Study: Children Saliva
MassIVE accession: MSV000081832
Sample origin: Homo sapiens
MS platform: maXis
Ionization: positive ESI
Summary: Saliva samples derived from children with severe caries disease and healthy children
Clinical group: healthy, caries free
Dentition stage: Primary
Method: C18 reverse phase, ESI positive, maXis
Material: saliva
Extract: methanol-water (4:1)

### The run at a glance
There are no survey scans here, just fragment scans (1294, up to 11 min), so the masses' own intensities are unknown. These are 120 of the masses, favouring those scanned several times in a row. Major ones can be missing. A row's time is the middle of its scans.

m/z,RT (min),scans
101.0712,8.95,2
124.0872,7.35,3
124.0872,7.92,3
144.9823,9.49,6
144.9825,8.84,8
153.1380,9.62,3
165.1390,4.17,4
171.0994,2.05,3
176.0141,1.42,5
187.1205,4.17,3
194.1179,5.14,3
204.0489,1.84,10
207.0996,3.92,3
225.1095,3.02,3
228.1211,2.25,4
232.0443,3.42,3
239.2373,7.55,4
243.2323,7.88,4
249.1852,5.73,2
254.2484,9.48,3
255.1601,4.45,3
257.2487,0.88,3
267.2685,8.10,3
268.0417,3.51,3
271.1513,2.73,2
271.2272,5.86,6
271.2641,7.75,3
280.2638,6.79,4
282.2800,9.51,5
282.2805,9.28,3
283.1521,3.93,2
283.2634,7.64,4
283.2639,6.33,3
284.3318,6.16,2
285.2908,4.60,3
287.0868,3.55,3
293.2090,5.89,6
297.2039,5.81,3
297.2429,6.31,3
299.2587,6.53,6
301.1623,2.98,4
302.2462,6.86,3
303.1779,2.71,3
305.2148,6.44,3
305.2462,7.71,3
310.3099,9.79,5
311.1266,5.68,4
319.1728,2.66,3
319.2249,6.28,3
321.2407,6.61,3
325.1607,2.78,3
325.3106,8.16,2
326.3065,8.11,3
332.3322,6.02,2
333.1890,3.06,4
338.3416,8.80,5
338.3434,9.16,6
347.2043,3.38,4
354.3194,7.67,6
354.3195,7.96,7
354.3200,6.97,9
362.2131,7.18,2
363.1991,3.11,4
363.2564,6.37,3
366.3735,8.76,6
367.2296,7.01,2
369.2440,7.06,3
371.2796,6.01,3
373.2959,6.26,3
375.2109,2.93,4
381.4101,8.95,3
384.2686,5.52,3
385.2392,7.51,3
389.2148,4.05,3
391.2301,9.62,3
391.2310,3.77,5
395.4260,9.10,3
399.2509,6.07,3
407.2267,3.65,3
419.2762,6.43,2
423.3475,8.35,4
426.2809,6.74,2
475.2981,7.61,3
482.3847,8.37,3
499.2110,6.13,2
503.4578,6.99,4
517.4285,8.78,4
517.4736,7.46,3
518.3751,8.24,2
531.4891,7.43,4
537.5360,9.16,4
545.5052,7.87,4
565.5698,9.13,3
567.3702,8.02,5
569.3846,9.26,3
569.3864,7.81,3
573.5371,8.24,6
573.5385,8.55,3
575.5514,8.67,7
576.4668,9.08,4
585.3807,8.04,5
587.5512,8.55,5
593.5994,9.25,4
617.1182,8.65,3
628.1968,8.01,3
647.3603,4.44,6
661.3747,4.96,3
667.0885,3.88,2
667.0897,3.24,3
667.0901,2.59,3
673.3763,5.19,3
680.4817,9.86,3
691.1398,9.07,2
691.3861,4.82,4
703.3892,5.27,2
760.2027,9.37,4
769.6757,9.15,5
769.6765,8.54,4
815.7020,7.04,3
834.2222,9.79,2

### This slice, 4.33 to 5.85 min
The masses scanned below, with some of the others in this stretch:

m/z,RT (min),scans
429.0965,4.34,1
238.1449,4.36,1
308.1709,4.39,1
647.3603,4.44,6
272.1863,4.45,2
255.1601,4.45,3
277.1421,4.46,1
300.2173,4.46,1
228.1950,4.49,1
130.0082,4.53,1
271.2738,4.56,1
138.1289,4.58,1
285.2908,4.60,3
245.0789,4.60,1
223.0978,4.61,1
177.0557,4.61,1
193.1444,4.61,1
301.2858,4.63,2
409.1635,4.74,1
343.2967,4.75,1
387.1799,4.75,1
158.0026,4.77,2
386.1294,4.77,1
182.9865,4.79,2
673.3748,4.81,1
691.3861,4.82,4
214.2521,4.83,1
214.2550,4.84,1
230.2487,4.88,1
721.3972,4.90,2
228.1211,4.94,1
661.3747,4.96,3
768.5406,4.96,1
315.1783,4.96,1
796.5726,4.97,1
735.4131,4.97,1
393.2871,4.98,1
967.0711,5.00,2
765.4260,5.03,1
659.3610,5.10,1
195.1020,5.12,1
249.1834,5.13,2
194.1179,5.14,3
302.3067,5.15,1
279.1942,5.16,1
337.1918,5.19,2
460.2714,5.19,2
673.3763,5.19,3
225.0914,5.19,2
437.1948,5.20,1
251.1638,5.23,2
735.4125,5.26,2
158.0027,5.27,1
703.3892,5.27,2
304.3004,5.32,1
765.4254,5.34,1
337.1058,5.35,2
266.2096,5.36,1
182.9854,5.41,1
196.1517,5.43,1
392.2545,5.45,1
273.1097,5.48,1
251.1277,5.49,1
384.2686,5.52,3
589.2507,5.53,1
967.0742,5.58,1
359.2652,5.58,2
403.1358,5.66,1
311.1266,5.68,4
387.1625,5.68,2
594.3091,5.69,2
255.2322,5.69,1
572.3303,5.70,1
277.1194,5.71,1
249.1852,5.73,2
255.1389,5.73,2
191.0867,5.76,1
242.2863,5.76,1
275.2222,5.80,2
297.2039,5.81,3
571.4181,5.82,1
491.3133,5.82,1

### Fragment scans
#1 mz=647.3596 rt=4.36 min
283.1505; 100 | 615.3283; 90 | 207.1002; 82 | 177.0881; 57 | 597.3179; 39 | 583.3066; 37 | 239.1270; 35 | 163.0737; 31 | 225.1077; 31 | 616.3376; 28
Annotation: Ion C24H47N12O9+, likely [M+H]+ of C24H46N12O9; structure open. This scan alone may not settle the call. Estimated probability 0.82.
Candidates for C24H46N12O9 [M+H]+, with the chance of each: COCN(COC)c1nc(NCOCNc2nc(N(COC)COC)nc(N(COC)COC)n2)nc(N(COC)COC)n1: 0.45; not listed: 0.55
Fragment ions: 616.3376 = C23H44N12O8+•; 615.3283 = C23H43N12O8+ (CH4O lost); 597.3179 = C23H41N12O7+; 583.3066 = C22H39N12O7+; 239.1270 = C13H19O4+; 163.0737 = C8H9N3O+•

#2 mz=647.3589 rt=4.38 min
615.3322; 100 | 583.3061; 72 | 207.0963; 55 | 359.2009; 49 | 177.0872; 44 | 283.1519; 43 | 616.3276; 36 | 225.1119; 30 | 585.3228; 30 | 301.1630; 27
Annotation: Tentatively COCN(COC)c1nc(NCOCNc2nc(N(COC)COC)nc(N(COC)COC)n2)nc(N(COC)COC)n1 (C24H46N12O9, [M+H]+). This scan alone may not settle the call. Estimated probability 0.51.
Candidates for C24H46N12O9 [M+H]+, with the chance of each: COCN(COC)c1nc(NCOCNc2nc(N(COC)COC)nc(N(COC)COC)n2)nc(N(COC)COC)n1: 0.51; not listed: 0.49
Fragment ions: 615.3322 = C23H43N12O8+ (CH4O lost); 585.3228 = C22H41N12O7+ (C2H6O2 lost); 583.3061 = C22H39N12O7+

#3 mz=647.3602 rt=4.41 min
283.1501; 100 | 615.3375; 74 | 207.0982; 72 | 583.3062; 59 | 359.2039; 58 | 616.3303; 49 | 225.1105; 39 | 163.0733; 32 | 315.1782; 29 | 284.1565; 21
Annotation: Tentatively COCN(COC)c1nc(NCOCNc2nc(N(COC)COC)nc(N(COC)COC)n2)nc(N(COC)COC)n1 (C24H46N12O9, [M+H]+). This scan alone may not settle the call. Estimated probability 0.52.
Candidates for C24H46N12O9 [M+H]+, with the chance of each: COCN(COC)c1nc(NCOCNc2nc(N(COC)COC)nc(N(COC)COC)n2)nc(N(COC)COC)n1: 0.52; not listed: 0.48
Fragment ions: 583.3062 = C22H39N12O7+; 163.0733 = C6H7N6+

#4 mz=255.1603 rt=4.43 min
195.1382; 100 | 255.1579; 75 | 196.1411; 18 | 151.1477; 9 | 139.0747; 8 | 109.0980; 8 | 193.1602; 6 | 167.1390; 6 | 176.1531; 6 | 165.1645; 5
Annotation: Ion C14H23O4+, likely [M+H]+ of C14H22O4; structure open. This scan alone may not settle the call. Estimated probability 0.73.
Fragment ions: 255.1579 = C14H23O4+ (precursor); 195.1382 = C12H19O2+ (C2H4O2 lost); 165.1645 = C12H21+ (C2H2O4 lost); 151.1477 = C11H19+; 139.0747 = C8H11O2+

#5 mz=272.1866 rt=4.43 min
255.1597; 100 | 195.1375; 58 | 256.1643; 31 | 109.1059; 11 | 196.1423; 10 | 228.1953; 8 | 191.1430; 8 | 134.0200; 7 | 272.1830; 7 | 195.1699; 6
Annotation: Elutes with scan 4, and together they fit one molecule, C14H22O4, as [M+H]+ there and [M+NH4]+ here. The ion is then C14H26NO4+.
Fragment ions: 272.1830 = C14H26NO4+ (precursor); 255.1597 = C14H23O4+ (NH3 lost); 228.1953 = C13H26NO2+ (CO2 lost); 195.1375 = C12H19O2+ (C2H7NO2 lost); 191.1430 = C13H19O+

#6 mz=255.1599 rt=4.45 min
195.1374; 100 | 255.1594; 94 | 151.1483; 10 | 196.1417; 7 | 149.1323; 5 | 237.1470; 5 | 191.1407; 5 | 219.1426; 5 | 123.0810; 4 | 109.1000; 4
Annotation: Ion C14H23O4+, likely [M+H]+ of C14H22O4; structure open. This scan alone may not settle the call. Estimated probability 0.73.
Fragment ions: 255.1594 = C14H23O4+ (precursor); 237.1470 = C14H21O3+ (H2O lost); 195.1374 = C12H19O2+ (C2H4O2 lost); 151.1483 = C11H19+; 149.1323 = C11H17+; 123.0810 = C8H11O+; 109.1000 = C8H13+

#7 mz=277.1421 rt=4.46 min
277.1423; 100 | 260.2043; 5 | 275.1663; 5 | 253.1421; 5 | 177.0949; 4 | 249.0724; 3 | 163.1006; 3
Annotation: Elutes with scan 4, and the two masses fit one molecule, C14H22O4, as [M+H]+ there and [M+Na]+ here. That would make the ion C14H22NaO4+.

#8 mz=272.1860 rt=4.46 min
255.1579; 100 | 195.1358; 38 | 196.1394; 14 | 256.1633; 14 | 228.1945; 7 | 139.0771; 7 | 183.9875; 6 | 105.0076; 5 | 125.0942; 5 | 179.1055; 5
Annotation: Appears at about the same time as scan 4, and together they fit one molecule, C14H22O4, as [M+H]+ there and [M+NH4]+ here. So this ion is probably C14H26NO4+.
Fragment ions: 255.1579 = C14H23O4+ (NH3 lost); 228.1945 = C13H26NO2+ (CO2 lost); 179.1055 = C11H15O2+

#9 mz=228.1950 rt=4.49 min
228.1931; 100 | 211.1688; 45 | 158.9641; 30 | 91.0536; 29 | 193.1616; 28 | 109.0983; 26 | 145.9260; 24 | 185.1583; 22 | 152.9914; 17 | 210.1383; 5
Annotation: Neutral losses: NH3 to 211.1688.

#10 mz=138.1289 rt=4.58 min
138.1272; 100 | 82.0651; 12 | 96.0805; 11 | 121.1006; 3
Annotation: Ion C9H16N+, likely [M+H]+ of C9H15N; structure open. This scan alone may not settle the call. Estimated probability 0.76.
Candidates for C9H15N [M+H]+, with the chance of each: Triallylamine, C=CCN(CC=C)CC=C: 0.39; 1,5-dimethyl-4-prop-2-enyl-2,3-dihydropyrrole, C=CCC1=C(C)N(C)CC1: 0.03; not listed: 0.58
Fragment ions: 138.1272 = C9H16N+ (precursor); 121.1006 = C9H13+ (NH3 lost); 96.0805 = C6H10N+ (C3H6 lost); 82.0651 = C5H8N+ (C4H8 lost)

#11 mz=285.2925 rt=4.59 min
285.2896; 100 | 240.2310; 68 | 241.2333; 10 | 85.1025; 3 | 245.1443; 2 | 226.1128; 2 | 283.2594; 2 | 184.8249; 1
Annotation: [M+H]+ of C17H36N2O; a weak lead is N-[3-(Dimethylamino)propyl]dodecanamide, CCCCCCCCCCCC(=O)NCCCN(C)C or something close to it. This scan alone may not settle the call. Estimated probability 0.53.
Fragment ions: 285.2896 = C17H37N2O+ (precursor); 240.2310 = C15H30NO+ (C2H7N lost)

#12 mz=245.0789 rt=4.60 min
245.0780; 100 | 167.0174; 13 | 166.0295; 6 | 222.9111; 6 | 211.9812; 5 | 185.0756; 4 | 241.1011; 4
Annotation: Tentative composition C12H14NaO4+. This scan alone may not settle the call.

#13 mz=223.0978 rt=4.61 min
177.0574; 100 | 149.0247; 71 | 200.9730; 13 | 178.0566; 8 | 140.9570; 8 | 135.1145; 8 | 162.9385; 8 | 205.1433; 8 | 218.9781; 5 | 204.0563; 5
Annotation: Ion formula C12H15O4+; adduct and structure open. This scan alone may not settle the call. Much of the strong signal is not assigned to this ion.

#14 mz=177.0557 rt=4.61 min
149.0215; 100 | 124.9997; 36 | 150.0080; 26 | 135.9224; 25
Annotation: Ion formula C10H9O3+; adduct and structure open. This scan alone may not settle the call. Much of the strong signal is not assigned to this ion.

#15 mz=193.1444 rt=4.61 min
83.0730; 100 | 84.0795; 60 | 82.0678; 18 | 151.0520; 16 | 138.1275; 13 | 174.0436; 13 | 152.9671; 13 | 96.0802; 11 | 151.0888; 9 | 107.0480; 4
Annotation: Low-mass fragments fit 138.1275 C9H16N+, 96.0802 C6H10N+.

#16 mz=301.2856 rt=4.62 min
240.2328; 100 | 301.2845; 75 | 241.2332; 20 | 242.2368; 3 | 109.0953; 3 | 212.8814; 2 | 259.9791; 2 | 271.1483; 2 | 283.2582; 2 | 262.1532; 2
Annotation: [M+H]+ of C17H36N2O2; a weak lead is lauramidopropyl dimethylamine oxide, CCCCCCCCCCCC(=O)NCCC[N+](C)(C)[O-] or something close to it. This scan alone may not settle the call. Estimated probability 0.55.
Fragment ions: 301.2845 = C17H37N2O2+ (precursor); 240.2328 = C15H30NO+ (C2H7NO lost)

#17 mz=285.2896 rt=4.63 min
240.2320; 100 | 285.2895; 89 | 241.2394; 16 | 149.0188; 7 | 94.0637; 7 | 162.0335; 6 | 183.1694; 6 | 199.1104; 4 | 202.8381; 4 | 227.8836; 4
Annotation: Tentative composition C17H37N2O+. Estimated probability 0.66.
Candidates for C17H36N2O [M+H]+, with the chance of each: N-[3-(Dimethylamino)propyl]dodecanamide, CCCCCCCCCCCC(=O)NCCCN(C)C: 0.16; N-[2-(dimethylamino)ethyl]tridecanamide, CCCCCCCCCCCCC(=O)NCCN(C)C: 0.10; N-[3-(ethylamino)propyl]dodecanamide, CCCCCCCCCCCC(=O)NCCCNCC: 0.07; not listed: 0.67
Fragment ions: 285.2895 = C17H37N2O+ (precursor); 240.2320 = C15H30NO+ (C2H7N lost)

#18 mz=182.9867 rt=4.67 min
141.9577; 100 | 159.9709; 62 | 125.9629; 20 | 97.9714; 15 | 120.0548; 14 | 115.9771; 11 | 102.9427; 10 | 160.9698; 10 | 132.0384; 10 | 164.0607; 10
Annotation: Reads as iron adduct ion (FeC5H7N2O2+). Estimated probability 0.70.

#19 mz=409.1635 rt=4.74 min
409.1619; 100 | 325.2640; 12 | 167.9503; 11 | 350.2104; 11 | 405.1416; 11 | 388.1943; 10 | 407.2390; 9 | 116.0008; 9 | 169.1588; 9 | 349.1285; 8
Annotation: Tentative composition C22H26NaO6+. Another ion of the same compound would help confirm this.

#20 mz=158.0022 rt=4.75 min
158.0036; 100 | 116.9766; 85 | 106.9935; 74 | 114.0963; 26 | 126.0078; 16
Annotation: Reads as inorganic or metal-containing ion. This scan alone may not settle the call. Estimated probability 0.51.

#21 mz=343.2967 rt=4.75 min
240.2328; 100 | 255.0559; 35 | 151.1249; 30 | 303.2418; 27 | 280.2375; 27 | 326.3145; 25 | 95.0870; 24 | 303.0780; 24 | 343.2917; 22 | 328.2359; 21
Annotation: Ion formula C19H39N2O3+; adduct and structure open.

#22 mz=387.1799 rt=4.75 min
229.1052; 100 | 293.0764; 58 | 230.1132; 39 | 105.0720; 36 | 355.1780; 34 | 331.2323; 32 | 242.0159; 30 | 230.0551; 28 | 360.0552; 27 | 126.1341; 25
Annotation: Tentative composition C22H27O6+. This scan alone may not settle the call. Much of the strong signal is not assigned to this ion.

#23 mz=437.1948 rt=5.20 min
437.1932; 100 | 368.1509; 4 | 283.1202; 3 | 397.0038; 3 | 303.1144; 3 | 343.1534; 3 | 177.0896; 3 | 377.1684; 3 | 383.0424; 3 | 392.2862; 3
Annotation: Ion formula C24H30NaO6+; adduct and structure open. Another ion of the same compound would help confirm this.

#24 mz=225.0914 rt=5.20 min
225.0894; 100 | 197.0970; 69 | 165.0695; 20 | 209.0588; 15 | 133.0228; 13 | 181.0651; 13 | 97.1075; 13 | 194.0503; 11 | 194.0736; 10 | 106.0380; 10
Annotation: Ion formula C15H13O2+; adduct and structure open. Estimated probability 0.95.
Fragment ions: 225.0894 = C15H13O2+ (precursor); 209.0588 = C14H9O2+ (CH4 lost); 197.0970 = C14H13O+ (CO lost); 194.0736 = C14H10O+•; 181.0651 = C13H9O+ (C2H4O lost); 165.0695 = C13H9+ (C2H4O2 lost)

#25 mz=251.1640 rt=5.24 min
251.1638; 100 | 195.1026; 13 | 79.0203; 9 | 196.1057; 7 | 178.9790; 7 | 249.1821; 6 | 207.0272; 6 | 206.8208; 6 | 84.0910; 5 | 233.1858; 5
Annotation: Tentative composition C15H23O3+.

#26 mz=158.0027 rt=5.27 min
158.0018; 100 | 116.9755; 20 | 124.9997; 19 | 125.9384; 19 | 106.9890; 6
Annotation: Reads as inorganic or metal-containing ion. This scan alone may not settle the call. Estimated probability 0.73.

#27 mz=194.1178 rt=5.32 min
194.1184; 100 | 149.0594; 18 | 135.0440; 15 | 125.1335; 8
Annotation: Ion formula C11H16NO2+; adduct and structure open. Estimated probability 0.99.
Fragment ions: 194.1184 = C11H16NO2+ (precursor); 149.0594 = C9H9O2+ (C2H7N lost); 135.0440 = C8H7O2+ (C3H9N lost)

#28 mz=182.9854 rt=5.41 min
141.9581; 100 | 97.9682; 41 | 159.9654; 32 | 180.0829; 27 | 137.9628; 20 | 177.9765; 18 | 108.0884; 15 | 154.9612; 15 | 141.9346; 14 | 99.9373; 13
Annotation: Reads as inorganic or metal-containing ion. This scan alone may not settle the call. Estimated probability 0.78.

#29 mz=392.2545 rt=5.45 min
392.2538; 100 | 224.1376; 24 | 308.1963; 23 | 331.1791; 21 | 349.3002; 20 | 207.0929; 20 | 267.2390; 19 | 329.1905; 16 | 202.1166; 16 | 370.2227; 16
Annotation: Tentative composition C21H34N3O4+. This spectrum alone may not be enough to confirm it.

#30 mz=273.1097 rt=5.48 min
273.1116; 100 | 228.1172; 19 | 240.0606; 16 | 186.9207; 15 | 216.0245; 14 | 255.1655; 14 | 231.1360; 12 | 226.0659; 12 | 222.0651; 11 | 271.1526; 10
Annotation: Ion formula C14H18NaO4+; adduct and structure open. Another ion of the same compound would help confirm this.

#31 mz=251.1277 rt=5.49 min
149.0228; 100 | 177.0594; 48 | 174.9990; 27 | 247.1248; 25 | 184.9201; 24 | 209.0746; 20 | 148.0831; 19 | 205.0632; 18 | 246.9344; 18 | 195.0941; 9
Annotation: Ion C14H19O4+, likely [M+H]+ of C14H18O4; structure open. Much of the strong signal is not assigned to this ion.

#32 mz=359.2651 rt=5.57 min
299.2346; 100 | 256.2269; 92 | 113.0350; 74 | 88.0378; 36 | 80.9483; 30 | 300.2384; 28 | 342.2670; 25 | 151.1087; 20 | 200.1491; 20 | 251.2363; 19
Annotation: Tentative formulas, best first: C17H35N4O4+, score 0.15.

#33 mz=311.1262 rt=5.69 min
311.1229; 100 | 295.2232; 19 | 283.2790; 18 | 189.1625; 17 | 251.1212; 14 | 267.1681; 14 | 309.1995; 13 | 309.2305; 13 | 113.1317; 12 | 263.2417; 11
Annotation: Low-mass fragments fit 113.1317 C8H17+.

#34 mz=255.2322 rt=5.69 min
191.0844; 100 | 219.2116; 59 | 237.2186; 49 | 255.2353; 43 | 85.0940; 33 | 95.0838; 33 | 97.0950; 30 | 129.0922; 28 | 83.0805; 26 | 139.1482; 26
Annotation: Tentative composition C16H31O2+. Much of the strong signal is not assigned to this ion.

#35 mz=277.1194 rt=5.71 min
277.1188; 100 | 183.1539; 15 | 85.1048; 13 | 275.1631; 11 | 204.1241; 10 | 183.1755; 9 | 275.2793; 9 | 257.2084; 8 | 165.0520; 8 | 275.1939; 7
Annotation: Tentative composition C17H18NaO2+. Another ion of the same compound would help confirm this.

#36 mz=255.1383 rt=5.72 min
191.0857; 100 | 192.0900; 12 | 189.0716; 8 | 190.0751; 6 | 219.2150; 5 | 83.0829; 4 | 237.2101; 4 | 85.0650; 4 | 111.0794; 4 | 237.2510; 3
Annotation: Ion C17H19O2+, likely [M+H]+ of C17H18O2; structure open. This scan alone may not settle the call. Estimated probability 0.74.
Candidates for C17H18O2 [M+H]+, with the chance of each: 9,9-bis(methoxymethyl)fluorene, COCC1(COC)c2ccccc2-c2ccccc21: 0.21; 1,2-dimethoxy-4-[2-(4-methylphenyl)ethenyl]benzene, COc1ccc(C=Cc2ccc(C)cc2)cc1OC: 0.03; not listed: 0.76
Fragment ions: 191.0857 = C15H11+; 85.0650 = C5H9O+

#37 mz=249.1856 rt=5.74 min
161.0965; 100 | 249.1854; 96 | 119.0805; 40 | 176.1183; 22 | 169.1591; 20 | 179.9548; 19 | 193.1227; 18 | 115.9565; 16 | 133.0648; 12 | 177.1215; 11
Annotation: Tentative composition C16H25O2+. Estimated probability 0.76.
Candidates for C16H24O2 [M+H]+, with the chance of each: 2,5-bis(2-methylbutan-2-yl)cyclohexa-2,5-diene-1,4-dione, CCC(C)(C)C1=CC(=O)C(C(C)(C)CC)=CC1=O: 0.22; 2,5-bis(3-methylbutyl)cyclohexa-2,5-diene-1,4-dione, CC(C)CCC1=CC(=O)C(CCC(C)C)=CC1=O: 0.07; CC1=C2CC(C(C)(C)CO)CCC2(C)C=CC1=O (in silico): 0.03; not listed: 0.68
Fragment ions: 249.1854 = C16H25O2+ (precursor); 193.1227 = C12H17O2+ (C4H8 lost); 176.1183 = C12H16O+•; 169.1591 = C11H21O+ (C5H4O lost); 161.0965 = C11H13O+ (C5H12O lost); 133.0648 = C9H9O+

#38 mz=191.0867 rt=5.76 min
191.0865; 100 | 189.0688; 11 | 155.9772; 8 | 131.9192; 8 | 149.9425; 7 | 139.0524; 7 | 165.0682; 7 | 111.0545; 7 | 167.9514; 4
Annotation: Ion formula C15H11+; adduct and structure open. This scan alone may not settle the call.

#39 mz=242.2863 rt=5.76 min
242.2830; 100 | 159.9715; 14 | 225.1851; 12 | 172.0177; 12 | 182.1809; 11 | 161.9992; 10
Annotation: Ion formula C16H36N+; adduct and structure open. This scan alone may not settle the call.

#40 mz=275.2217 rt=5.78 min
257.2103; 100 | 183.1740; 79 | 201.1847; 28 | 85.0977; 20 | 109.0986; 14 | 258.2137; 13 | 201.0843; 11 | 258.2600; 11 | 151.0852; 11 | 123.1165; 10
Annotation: [M+H]+ of MG 12:0, C15H30O4. This scan alone may not settle the call. Estimated probability 0.93.
Fragment ions: 257.2103 = C15H29O3+ (H2O lost); 201.1847 = C12H25O2+ (C3H6O2 lost); 183.1740 = C12H23O+ (C3H8O3 lost); 123.1165 = C9H15+

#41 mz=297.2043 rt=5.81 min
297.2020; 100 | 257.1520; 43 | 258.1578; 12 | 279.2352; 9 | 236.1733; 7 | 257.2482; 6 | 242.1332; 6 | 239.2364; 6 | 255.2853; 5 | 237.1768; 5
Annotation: Appears at about the same time as scan 40, and the two masses fit one molecule, C15H30O4, as [M+H]+ there and [M+Na]+ here. That would make the ion C15H30NaO4+.

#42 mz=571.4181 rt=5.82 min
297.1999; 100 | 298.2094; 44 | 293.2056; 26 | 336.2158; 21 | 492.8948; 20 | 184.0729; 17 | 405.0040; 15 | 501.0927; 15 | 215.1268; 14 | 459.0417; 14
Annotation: Appears at about the same time as scan 40, and together they fit one molecule, C15H30O4, as [M+H]+ there and [2M+Na]+ here. The ion is then C30H60NaO8+.

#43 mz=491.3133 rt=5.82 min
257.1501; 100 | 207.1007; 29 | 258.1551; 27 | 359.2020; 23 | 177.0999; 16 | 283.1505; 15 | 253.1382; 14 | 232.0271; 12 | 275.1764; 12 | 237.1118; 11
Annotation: Tentative composition C30H44NaO4+. This scan alone may not settle the call. Estimated probability 0.81.
Fragment ions: 257.1501 = C15H22NaO2+; 237.1118 = C13H17O4+; 207.1007 = C12H15O3+

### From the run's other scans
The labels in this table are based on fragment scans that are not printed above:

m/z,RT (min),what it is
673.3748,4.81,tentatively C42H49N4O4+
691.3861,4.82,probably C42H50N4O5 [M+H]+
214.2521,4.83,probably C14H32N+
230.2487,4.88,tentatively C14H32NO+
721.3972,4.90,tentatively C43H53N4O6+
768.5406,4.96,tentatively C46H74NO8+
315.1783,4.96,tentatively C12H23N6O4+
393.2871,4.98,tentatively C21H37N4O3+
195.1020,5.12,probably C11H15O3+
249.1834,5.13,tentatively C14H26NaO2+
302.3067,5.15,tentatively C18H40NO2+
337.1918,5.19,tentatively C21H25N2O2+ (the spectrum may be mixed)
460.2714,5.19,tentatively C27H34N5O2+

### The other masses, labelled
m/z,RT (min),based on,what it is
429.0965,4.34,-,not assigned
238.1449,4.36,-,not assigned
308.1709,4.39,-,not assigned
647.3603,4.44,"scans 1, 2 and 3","tentatively COCN(COC)c1nc(NCOCNc2nc(N(COC)COC)nc(N(COC)COC)n2)nc(N(COC)COC)n1, C24H46N12O9 [M+H]+, usually a lab contaminant"
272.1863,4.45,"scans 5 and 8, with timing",probably [M+NH4]+ of the molecule that gives 255.1601 (C14H22O4)
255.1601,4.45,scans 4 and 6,probably C14H22O4 [M+H]+
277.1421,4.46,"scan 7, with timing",probably [M+Na]+ of the molecule that gives 255.1601 (C14H22O4)
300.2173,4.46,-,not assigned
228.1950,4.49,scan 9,not assigned
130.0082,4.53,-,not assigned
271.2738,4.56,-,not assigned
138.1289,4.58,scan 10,probably C9H15N [M+H]+
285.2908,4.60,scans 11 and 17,"tentatively N-[3-(Dimethylamino)propyl]dodecanamide or an isomer, C17H36N2O [M+H]+, usually a lab contaminant"
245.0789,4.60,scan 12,tentatively C12H14NaO4+
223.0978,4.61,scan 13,probably C12H15O4+ (the spectrum may be mixed)
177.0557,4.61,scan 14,probably C10H9O3+ (the spectrum may be mixed)
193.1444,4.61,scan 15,not assigned
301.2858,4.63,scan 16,"tentatively lauramidopropyl dimethylamine oxide or an isomer, C17H36N2O2 [M+H]+, usually a lab contaminant"
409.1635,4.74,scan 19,tentatively C22H26NaO6+
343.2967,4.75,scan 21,probably C19H39N2O3+
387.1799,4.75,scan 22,tentatively C22H27O6+ (the spectrum may be mixed)
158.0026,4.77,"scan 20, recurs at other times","probably an inorganic or metal-containing ion (perhaps background, or a peak's tail)"
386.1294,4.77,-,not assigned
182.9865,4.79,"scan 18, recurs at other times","probably an iron adduct ion (perhaps background, or a peak's tail)"
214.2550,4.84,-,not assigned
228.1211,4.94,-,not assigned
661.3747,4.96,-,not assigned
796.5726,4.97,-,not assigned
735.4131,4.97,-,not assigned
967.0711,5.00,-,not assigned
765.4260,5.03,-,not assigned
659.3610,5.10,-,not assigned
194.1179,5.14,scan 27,C11H16NO2+
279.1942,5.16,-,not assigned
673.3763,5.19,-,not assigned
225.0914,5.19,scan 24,C15H13O2+
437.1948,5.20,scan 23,probably C24H30NaO6+
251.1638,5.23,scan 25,tentatively C15H23O3+
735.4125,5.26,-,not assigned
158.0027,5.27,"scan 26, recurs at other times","probably an inorganic or metal-containing ion (perhaps background, or a peak's tail)"
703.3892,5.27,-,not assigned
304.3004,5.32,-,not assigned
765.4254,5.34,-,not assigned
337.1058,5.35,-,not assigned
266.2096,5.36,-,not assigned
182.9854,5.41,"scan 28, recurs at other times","probably an inorganic or metal-containing ion (perhaps background, or a peak's tail)"
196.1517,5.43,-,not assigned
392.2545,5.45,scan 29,tentatively C21H34N3O4+
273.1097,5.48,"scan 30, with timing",probably [M+Na]+ of the molecule that gives 251.1277 (C14H18O4)
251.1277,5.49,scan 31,probably C14H18O4 [M+H]+ (the spectrum may be mixed)
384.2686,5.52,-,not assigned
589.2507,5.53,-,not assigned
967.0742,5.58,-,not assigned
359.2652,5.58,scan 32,not assigned
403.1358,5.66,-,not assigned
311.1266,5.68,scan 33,not assigned
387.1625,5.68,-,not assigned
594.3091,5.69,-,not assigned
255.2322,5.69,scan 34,tentatively C16H31O2+ (the spectrum may be mixed)
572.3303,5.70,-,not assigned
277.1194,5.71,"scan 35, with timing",probably [M+Na]+ of the molecule that gives 255.1389 (C17H18O2)
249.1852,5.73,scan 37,tentatively C16H25O2+
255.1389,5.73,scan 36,probably C17H18O2 [M+H]+
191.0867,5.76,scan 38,probably C15H11+
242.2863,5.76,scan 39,probably C16H36N+
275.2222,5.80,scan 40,"likely MG 12:0, C15H30O4 [M+H]+"
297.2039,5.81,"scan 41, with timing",probably [M+Na]+ of the molecule that gives 275.2222 (likely MG 12:0)
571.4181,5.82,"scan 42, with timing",probably [2M+Na]+ of the molecule that gives 275.2222 (likely MG 12:0)
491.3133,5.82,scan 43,tentatively C30H44NaO4+

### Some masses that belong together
- At 4.45 min, 3 masses probably come from one molecule, C14H22O4: 255.1601 [M+H]+, 277.1421 [M+Na]+ and 272.1863 [M+NH4]+.
- At 5.49 min, 2 masses probably come from one molecule, C14H18O4: 251.1277 [M+H]+ and 273.1097 [M+Na]+.
- At 5.73 min, 2 masses probably come from one molecule, C17H18O2: 255.1389 [M+H]+ and 277.1194 [M+Na]+.
- At 5.80 min, 3 masses probably come from one molecule, likely MG 12:0 (C15H30O4): 275.2222 [M+H]+, 297.2039 [M+Na]+ and 571.4181 [2M+Na]+.